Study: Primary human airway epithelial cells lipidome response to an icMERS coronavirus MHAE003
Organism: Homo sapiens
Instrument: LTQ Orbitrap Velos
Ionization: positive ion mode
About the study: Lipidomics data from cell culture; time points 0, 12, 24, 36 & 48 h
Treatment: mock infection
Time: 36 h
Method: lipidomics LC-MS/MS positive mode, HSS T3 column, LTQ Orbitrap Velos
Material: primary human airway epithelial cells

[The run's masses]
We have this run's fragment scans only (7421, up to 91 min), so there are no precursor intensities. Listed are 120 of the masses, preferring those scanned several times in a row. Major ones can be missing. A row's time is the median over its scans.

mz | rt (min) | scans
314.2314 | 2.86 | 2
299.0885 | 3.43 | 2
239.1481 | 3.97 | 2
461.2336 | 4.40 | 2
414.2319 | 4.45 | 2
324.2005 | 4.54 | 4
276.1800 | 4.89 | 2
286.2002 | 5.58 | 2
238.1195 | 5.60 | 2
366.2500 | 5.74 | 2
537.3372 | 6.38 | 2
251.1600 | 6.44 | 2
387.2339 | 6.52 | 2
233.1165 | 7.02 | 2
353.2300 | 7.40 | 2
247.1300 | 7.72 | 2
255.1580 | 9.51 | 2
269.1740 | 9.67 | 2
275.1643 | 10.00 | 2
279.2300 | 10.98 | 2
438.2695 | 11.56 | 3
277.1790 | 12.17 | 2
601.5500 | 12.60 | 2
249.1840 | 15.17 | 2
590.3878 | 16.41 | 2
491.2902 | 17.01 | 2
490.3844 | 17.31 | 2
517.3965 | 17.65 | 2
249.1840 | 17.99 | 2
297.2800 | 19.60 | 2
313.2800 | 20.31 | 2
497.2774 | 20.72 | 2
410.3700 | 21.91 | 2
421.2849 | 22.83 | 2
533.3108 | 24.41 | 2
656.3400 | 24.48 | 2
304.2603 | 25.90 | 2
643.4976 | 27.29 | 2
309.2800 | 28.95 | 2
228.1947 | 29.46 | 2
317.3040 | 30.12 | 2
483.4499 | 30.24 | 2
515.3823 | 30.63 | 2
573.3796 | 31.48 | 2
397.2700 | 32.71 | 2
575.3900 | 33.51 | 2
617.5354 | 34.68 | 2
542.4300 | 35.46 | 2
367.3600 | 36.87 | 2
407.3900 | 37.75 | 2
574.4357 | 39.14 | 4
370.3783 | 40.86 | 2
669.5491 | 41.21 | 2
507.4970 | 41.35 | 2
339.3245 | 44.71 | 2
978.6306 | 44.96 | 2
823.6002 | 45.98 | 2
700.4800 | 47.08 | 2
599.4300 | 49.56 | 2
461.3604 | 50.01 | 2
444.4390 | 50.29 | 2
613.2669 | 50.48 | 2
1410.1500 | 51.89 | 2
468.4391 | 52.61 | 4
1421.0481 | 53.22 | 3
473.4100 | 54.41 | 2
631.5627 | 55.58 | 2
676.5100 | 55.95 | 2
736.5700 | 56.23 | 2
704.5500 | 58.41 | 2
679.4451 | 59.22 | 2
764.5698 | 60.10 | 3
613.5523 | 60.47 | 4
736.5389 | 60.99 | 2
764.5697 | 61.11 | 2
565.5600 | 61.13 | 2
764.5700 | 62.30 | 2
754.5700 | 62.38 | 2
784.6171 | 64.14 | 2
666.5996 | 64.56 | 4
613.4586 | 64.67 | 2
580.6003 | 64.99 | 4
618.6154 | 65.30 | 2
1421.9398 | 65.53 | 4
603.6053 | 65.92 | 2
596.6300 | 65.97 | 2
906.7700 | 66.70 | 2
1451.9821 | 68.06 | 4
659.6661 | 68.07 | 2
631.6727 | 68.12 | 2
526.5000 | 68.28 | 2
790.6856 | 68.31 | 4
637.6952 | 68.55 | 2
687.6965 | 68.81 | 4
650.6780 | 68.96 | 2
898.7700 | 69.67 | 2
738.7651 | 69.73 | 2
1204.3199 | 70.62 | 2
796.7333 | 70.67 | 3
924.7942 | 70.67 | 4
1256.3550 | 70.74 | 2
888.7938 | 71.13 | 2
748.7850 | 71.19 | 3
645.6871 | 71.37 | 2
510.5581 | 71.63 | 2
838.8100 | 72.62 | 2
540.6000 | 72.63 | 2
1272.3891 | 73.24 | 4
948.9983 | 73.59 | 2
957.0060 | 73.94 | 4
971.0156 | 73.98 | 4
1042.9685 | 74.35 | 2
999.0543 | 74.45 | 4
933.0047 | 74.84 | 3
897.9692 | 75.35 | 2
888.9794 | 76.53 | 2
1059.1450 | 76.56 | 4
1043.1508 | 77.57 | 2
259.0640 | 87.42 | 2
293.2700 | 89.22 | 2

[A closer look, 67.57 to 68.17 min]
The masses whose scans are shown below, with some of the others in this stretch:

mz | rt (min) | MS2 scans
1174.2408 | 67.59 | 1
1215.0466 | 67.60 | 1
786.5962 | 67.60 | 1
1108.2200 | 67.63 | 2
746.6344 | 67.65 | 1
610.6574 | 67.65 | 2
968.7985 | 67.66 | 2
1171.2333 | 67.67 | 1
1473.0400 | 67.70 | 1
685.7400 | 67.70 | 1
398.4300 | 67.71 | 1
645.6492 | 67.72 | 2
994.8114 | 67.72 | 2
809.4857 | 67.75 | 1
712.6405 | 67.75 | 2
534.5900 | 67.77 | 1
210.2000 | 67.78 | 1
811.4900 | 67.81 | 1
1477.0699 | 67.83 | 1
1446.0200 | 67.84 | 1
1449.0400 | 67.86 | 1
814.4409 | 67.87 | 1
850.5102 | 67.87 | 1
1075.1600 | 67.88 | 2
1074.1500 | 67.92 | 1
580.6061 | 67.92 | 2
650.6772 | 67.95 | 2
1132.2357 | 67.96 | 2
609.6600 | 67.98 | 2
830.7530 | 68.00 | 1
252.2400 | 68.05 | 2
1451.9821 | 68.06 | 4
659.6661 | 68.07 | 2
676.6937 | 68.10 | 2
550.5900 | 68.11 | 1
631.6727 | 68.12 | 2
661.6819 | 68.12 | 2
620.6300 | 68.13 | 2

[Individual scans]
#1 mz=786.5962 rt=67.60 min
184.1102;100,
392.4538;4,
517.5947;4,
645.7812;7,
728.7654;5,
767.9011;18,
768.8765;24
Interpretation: Tentative composition C44H85NO8P+. Likely class: Glycerophospholipids.

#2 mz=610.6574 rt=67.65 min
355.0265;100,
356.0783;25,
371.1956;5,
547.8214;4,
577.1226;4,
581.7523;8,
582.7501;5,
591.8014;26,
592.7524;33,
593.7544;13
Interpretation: Likely siloxane background ion. A better scan would help confirm this.

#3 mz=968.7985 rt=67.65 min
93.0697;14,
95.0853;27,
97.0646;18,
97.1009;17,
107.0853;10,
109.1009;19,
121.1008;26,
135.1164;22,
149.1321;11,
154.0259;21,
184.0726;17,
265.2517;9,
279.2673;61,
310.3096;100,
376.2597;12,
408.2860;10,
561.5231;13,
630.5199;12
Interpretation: C57H111NO8P+; most likely C57H110NO8P as [M+H]+. No structure assigned.
Fragment ions: 630.5199 C36H73NO5P+; 561.5231 C37H69O3+; 310.3096 C20H40NO+; 279.2673 C19H35O+; 265.2517 C18H33O+; 184.0726 C5H15NO4P+; 154.0259 C3H9NO4P+; 149.1321 C11H17+; 135.1164 C10H15+; 121.1008 C9H13+; 109.1009 C8H13+; 107.0853 C8H11+; 97.1009 C7H13+; 97.0646 C6H9O+; 95.0853 C7H11+; 93.0697 C7H9+
Possible structures for C57H110NO8P [M+H]+ (probability): CCCCCCCCC=CCCCCCCCC(=O)OC(COC=CCCCCCCCCCCCCCC)COP(=O)(O)OCCNC(=O)CCCCCCCCCCCCCCCCC, p=0.10; something else, p=0.90

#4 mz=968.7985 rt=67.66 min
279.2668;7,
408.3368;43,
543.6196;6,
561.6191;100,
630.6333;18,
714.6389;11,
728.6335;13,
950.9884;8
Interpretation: Probably PE 52:2, C57H110NO8P, as [M+H]+. A better scan would help confirm this.
Fragment ions: 714.6389 C46H84NO4+; 279.2668 C19H35O+

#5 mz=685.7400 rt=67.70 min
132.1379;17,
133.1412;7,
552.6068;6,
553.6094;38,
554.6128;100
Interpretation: Likely inorganic or metal-containing ion. A better scan would help confirm this.

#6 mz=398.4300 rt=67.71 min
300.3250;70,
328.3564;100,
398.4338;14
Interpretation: Tentative composition C26H56NO+.
Fragment ions: 398.4338 precursor; 328.3564 C21H46NO+ (C5H10 lost); 300.3250 C19H42NO+ (C7H14 lost)

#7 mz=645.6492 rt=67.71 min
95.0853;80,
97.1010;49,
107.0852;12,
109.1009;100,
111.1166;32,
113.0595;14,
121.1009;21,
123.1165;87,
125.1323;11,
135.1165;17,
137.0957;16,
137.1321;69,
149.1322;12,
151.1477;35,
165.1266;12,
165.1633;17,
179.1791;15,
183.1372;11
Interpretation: Tentative composition C44H85O2+.
Fragment ions: 183.1372 C11H19O2+; 179.1791 C13H23+; 165.1633 C12H21+; 165.1266 C11H17O+; 151.1477 C11H19+; 149.1322 C11H17+; 137.1321 C10H17+; 137.0957 C9H13O+; 135.1165 C10H15+; 125.1323 C9H17+; 123.1165 C9H15+; 121.1009 C9H13+; 113.0595 C6H9O2+; 111.1166 C8H15+; 109.1009 C8H13+; 107.0852 C8H11+; 97.1010 C7H13+; 95.0853 C7H11+

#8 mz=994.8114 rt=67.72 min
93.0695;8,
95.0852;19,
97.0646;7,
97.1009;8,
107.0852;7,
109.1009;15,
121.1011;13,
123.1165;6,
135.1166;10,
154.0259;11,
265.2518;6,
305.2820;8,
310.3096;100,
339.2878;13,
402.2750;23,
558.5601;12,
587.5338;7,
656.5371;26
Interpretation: C59H113NO8P+; most likely C59H112NO8P as [M+H]+. No structure assigned.
Fragment ions: 656.5371 C38H75NO5P+; 558.5601 C38H72NO+; 402.2750 C21H41NO4P+; 339.2878 C21H39O3+; 310.3096 C20H40NO+; 305.2820 C21H37O+; 265.2518 C18H33O+; 154.0259 C3H9NO4P+; 135.1166 C10H15+; 123.1165 C9H15+; 121.1011 C9H13+; 109.1009 C8H13+; 107.0852 C8H11+; 97.1009 C7H13+; 97.0646 C6H9O+; 95.0852 C7H11+; 93.0695 C7H9+

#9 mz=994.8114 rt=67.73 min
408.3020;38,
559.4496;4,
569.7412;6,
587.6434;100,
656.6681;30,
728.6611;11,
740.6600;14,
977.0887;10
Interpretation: C59H113NO8P+; most likely C59H112NO8P as [M+H]+. No structure assigned. A better scan would help confirm this.
Fragment ions: 728.6611 C44H91NO4P+; 656.6681 C45H86NO+; 587.6434 C42H83+
Possible structures for C59H112NO8P [M+H]+ (probability): CCCCCCC=CCCCCCCCCCC(=O)OC(COC=CCCCCCCC=CCCCCCCCC)COP(=O)(O)OCCNC(=O)CCCCCCCCCCCCCCCCC, p=0.23; something else, p=0.77

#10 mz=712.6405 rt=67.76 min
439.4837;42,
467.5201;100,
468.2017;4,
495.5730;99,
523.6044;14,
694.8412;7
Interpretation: C43H86NO6+; most likely C43H82O6 as [M+NH4]+. No structure assigned. Likely class: Glycerolipids. A better scan would help confirm this.
Fragment ions: 467.5201 C32H67O+; 439.4837 C30H63O+

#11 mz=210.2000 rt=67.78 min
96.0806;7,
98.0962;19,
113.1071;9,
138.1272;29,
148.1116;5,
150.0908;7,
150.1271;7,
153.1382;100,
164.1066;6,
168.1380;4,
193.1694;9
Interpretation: No formula scored well. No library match.

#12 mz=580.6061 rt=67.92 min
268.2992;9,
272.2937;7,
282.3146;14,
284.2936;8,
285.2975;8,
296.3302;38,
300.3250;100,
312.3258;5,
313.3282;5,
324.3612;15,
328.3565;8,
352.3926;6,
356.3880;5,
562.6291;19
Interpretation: Likely inorganic or metal-containing ion. A better scan would help confirm this.

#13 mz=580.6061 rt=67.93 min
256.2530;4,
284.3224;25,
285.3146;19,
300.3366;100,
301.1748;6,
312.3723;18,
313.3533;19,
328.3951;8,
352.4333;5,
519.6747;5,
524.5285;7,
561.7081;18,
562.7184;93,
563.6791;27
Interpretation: Likely inorganic or metal-containing ion. A better scan would help confirm this.

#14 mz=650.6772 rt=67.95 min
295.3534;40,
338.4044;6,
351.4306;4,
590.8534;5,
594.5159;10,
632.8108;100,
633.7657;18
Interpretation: Tentative composition C43H88NO2+. A better scan would help confirm this.

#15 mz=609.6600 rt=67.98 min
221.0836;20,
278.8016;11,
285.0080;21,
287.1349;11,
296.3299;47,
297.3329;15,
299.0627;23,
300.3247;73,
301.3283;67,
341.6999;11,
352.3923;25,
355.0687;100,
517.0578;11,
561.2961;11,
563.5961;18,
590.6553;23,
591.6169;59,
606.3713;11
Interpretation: Likely inorganic or metal-containing ion. A better scan would help confirm this.

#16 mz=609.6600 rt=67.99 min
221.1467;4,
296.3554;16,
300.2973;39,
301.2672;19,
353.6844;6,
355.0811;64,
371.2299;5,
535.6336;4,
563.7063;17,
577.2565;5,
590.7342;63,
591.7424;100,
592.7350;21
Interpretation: Likely inorganic or metal-containing ion. A better scan would help confirm this.

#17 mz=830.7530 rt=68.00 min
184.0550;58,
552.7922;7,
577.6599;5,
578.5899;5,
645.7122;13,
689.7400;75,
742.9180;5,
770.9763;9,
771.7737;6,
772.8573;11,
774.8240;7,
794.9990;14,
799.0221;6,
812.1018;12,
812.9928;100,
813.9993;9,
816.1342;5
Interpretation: Tentative composition C53H100NO5+. A better scan would help confirm this.

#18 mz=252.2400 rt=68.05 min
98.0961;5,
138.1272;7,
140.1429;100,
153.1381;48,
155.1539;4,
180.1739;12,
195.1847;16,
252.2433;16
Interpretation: C15H30N3+; most likely C15H29N3 as [M+H]+. No structure assigned.
Fragment ions: 252.2433 precursor; 195.1847 C12H23N2+ (C3H7N lost); 180.1739 C12H22N+ (C3H8N2 lost); 155.1539 C9H19N2+ (C6H11N lost); 153.1381 C9H17N2+ (C6H13N lost); 140.1429 C9H18N+ (C6H12N2 lost); 138.1272 C9H16N+ (C6H14N2 lost); 98.0961 C6H12N+ (C9H18N2 lost)

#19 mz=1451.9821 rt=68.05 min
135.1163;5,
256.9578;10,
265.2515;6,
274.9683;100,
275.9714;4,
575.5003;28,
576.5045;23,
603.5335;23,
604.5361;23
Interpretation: C79H146NaO17P2+; most likely C79H146O17P2 as [M+Na]+. No structure assigned. Likely class: Glycerophospholipids.
Fragment ions: 274.9683 C3H10NaO9P2+; 265.2515 C18H33O+; 256.9578 C3H8NaO8P2+; 135.1163 C10H15+

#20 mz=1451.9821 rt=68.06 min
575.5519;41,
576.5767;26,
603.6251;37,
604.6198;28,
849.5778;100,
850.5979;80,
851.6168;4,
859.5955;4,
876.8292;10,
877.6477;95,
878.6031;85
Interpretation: Tentative composition C79H146NaO17P2+. A better scan would help confirm this. Much of the strong signal is not assigned to this ion.

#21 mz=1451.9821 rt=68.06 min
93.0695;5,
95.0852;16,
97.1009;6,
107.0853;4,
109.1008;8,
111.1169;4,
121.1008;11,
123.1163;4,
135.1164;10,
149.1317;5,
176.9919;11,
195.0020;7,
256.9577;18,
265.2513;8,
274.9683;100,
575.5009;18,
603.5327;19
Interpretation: C79H146NaO17P2+; most likely C79H146O17P2 as [M+Na]+. No structure assigned. Likely class: Glycerophospholipids.
Fragment ions: 274.9683 C3H10NaO9P2+; 256.9577 C3H8NaO8P2+; 195.0020 C3H9NaO6P+; 176.9919 C3H7NaO5P+; 149.1317 C11H17+; 135.1164 C10H15+; 123.1163 C9H15+; 121.1008 C9H13+; 111.1169 C8H15+; 109.1008 C8H13+; 107.0853 C8H11+; 97.1009 C7H13+; 95.0852 C7H11+; 93.0695 C7H9+

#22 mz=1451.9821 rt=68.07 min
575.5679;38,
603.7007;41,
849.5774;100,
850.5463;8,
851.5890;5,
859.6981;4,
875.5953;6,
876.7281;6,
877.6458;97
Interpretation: Tentative composition C79H146NaO17P2+. A better scan would help confirm this. Much of the strong signal is not assigned to this ion.

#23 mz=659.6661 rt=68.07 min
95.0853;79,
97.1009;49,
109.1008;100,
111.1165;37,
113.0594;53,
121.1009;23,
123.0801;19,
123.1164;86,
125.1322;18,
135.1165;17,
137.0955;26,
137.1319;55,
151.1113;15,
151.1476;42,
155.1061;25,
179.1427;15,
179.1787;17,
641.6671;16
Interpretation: Ranked ion formulas (unconfirmed): C45H87O2+ 0.71. Under C45H87O2+: fragment formulas: 179.1787 C13H23+, 179.1427 C12H19O+, 155.1061 C9H15O2+, 151.1476 C11H19+, 151.1113 C10H15O+, 137.1319 C10H17+, 137.0955 C9H13O+, 135.1165 C10H15+, 125.1322 C9H17+, 123.1164 C9H15+, 123.0801 C8H11O+, 121.1009 C9H13+, 113.0594 C6H9O2+, 111.1165 C8H15+, 109.1008 C8H13+, 97.1009 C7H13+, 95.0853 C7H11+. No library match.

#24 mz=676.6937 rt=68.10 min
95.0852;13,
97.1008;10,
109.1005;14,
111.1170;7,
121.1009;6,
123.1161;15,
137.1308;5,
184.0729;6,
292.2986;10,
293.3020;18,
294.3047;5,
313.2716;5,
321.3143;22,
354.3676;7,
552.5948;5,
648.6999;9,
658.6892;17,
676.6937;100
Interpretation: Neutral losses: CO to 648.6999. Fragments with one fitting formula: 123.1161 C9H15+, 121.1009 C9H13+, 111.1170 C8H15+, 109.1005 C8H13+, 97.1008 C7H13+, 95.0852 C7H11+. No formula scored well. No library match.

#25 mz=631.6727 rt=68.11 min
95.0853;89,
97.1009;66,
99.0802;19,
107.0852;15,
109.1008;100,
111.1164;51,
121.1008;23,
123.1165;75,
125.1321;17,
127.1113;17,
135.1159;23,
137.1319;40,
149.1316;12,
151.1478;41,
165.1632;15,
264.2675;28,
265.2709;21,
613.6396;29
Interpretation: Fragments with one fitting formula: 165.1632 C12H21+, 151.1478 C11H19+, 149.1316 C11H17+, 137.1319 C10H17+, 135.1159 C10H15+, 125.1321 C9H17+, 123.1165 C9H15+, 121.1008 C9H13+, 111.1164 C8H15+, 109.1008 C8H13+, 107.0852 C8H11+, 97.1009 C7H13+, 95.0853 C7H11+. Ranked ion formulas (unconfirmed): C44H87O+ 0.27. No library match.

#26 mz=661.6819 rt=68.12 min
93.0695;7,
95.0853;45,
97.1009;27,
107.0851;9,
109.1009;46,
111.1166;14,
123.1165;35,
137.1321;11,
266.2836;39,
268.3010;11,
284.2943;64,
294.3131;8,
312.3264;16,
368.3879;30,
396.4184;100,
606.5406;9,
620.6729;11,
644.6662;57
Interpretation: Fragments with one fitting formula: 137.1321 C10H17+, 123.1165 C9H15+, 111.1166 C8H15+, 109.1009 C8H13+, 107.0851 C8H11+, 97.1009 C7H13+, 95.0853 C7H11+, 93.0695 C7H9+. No formula scored well. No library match.

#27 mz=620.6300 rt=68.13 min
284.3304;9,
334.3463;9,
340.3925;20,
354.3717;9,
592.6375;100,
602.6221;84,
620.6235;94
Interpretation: Likely inorganic or metal-containing ion. A better scan would help confirm this.

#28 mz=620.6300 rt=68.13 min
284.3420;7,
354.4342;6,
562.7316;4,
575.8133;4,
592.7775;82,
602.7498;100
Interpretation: Likely inorganic or metal-containing ion. A better scan would help confirm this.

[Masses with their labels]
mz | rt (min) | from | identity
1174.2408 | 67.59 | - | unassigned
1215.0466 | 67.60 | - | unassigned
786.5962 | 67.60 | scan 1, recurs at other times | tentatively C44H85NO8P+ (perhaps background, or a peak's tail)
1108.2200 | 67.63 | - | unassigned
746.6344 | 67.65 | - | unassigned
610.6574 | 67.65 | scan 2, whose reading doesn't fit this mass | unassigned
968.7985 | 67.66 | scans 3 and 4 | likely PE 52:2, C57H110NO8P [M+H]+
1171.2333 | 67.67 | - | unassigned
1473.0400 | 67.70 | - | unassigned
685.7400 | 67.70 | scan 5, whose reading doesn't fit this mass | unassigned
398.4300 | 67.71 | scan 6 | tentatively C26H56NO+
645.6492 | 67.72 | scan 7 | tentatively C44H85O2+
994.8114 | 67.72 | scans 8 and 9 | probably C59H112NO8P [M+H]+
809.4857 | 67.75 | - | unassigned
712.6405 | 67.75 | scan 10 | probably C43H82O6 [M+NH4]+
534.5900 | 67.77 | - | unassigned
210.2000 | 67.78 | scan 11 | unassigned
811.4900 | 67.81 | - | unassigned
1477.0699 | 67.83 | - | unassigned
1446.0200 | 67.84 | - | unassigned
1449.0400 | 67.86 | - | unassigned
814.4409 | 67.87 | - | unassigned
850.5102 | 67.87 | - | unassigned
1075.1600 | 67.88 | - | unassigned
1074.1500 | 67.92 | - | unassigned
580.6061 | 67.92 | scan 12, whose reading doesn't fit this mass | unassigned
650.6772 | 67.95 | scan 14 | tentatively C43H88NO2+
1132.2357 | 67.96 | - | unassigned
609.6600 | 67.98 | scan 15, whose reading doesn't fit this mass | unassigned
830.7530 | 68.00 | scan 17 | tentatively C53H100NO5+
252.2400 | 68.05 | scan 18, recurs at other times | probably C15H29N3 [M+H]+ (perhaps background, or a peak's tail)
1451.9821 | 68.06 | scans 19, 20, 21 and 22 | probably C79H146O17P2 [M+Na]+
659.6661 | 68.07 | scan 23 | unassigned
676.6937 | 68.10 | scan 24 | unassigned
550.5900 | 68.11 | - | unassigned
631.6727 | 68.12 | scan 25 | unassigned
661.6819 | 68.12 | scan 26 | unassigned
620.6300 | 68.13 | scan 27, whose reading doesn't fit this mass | unassigned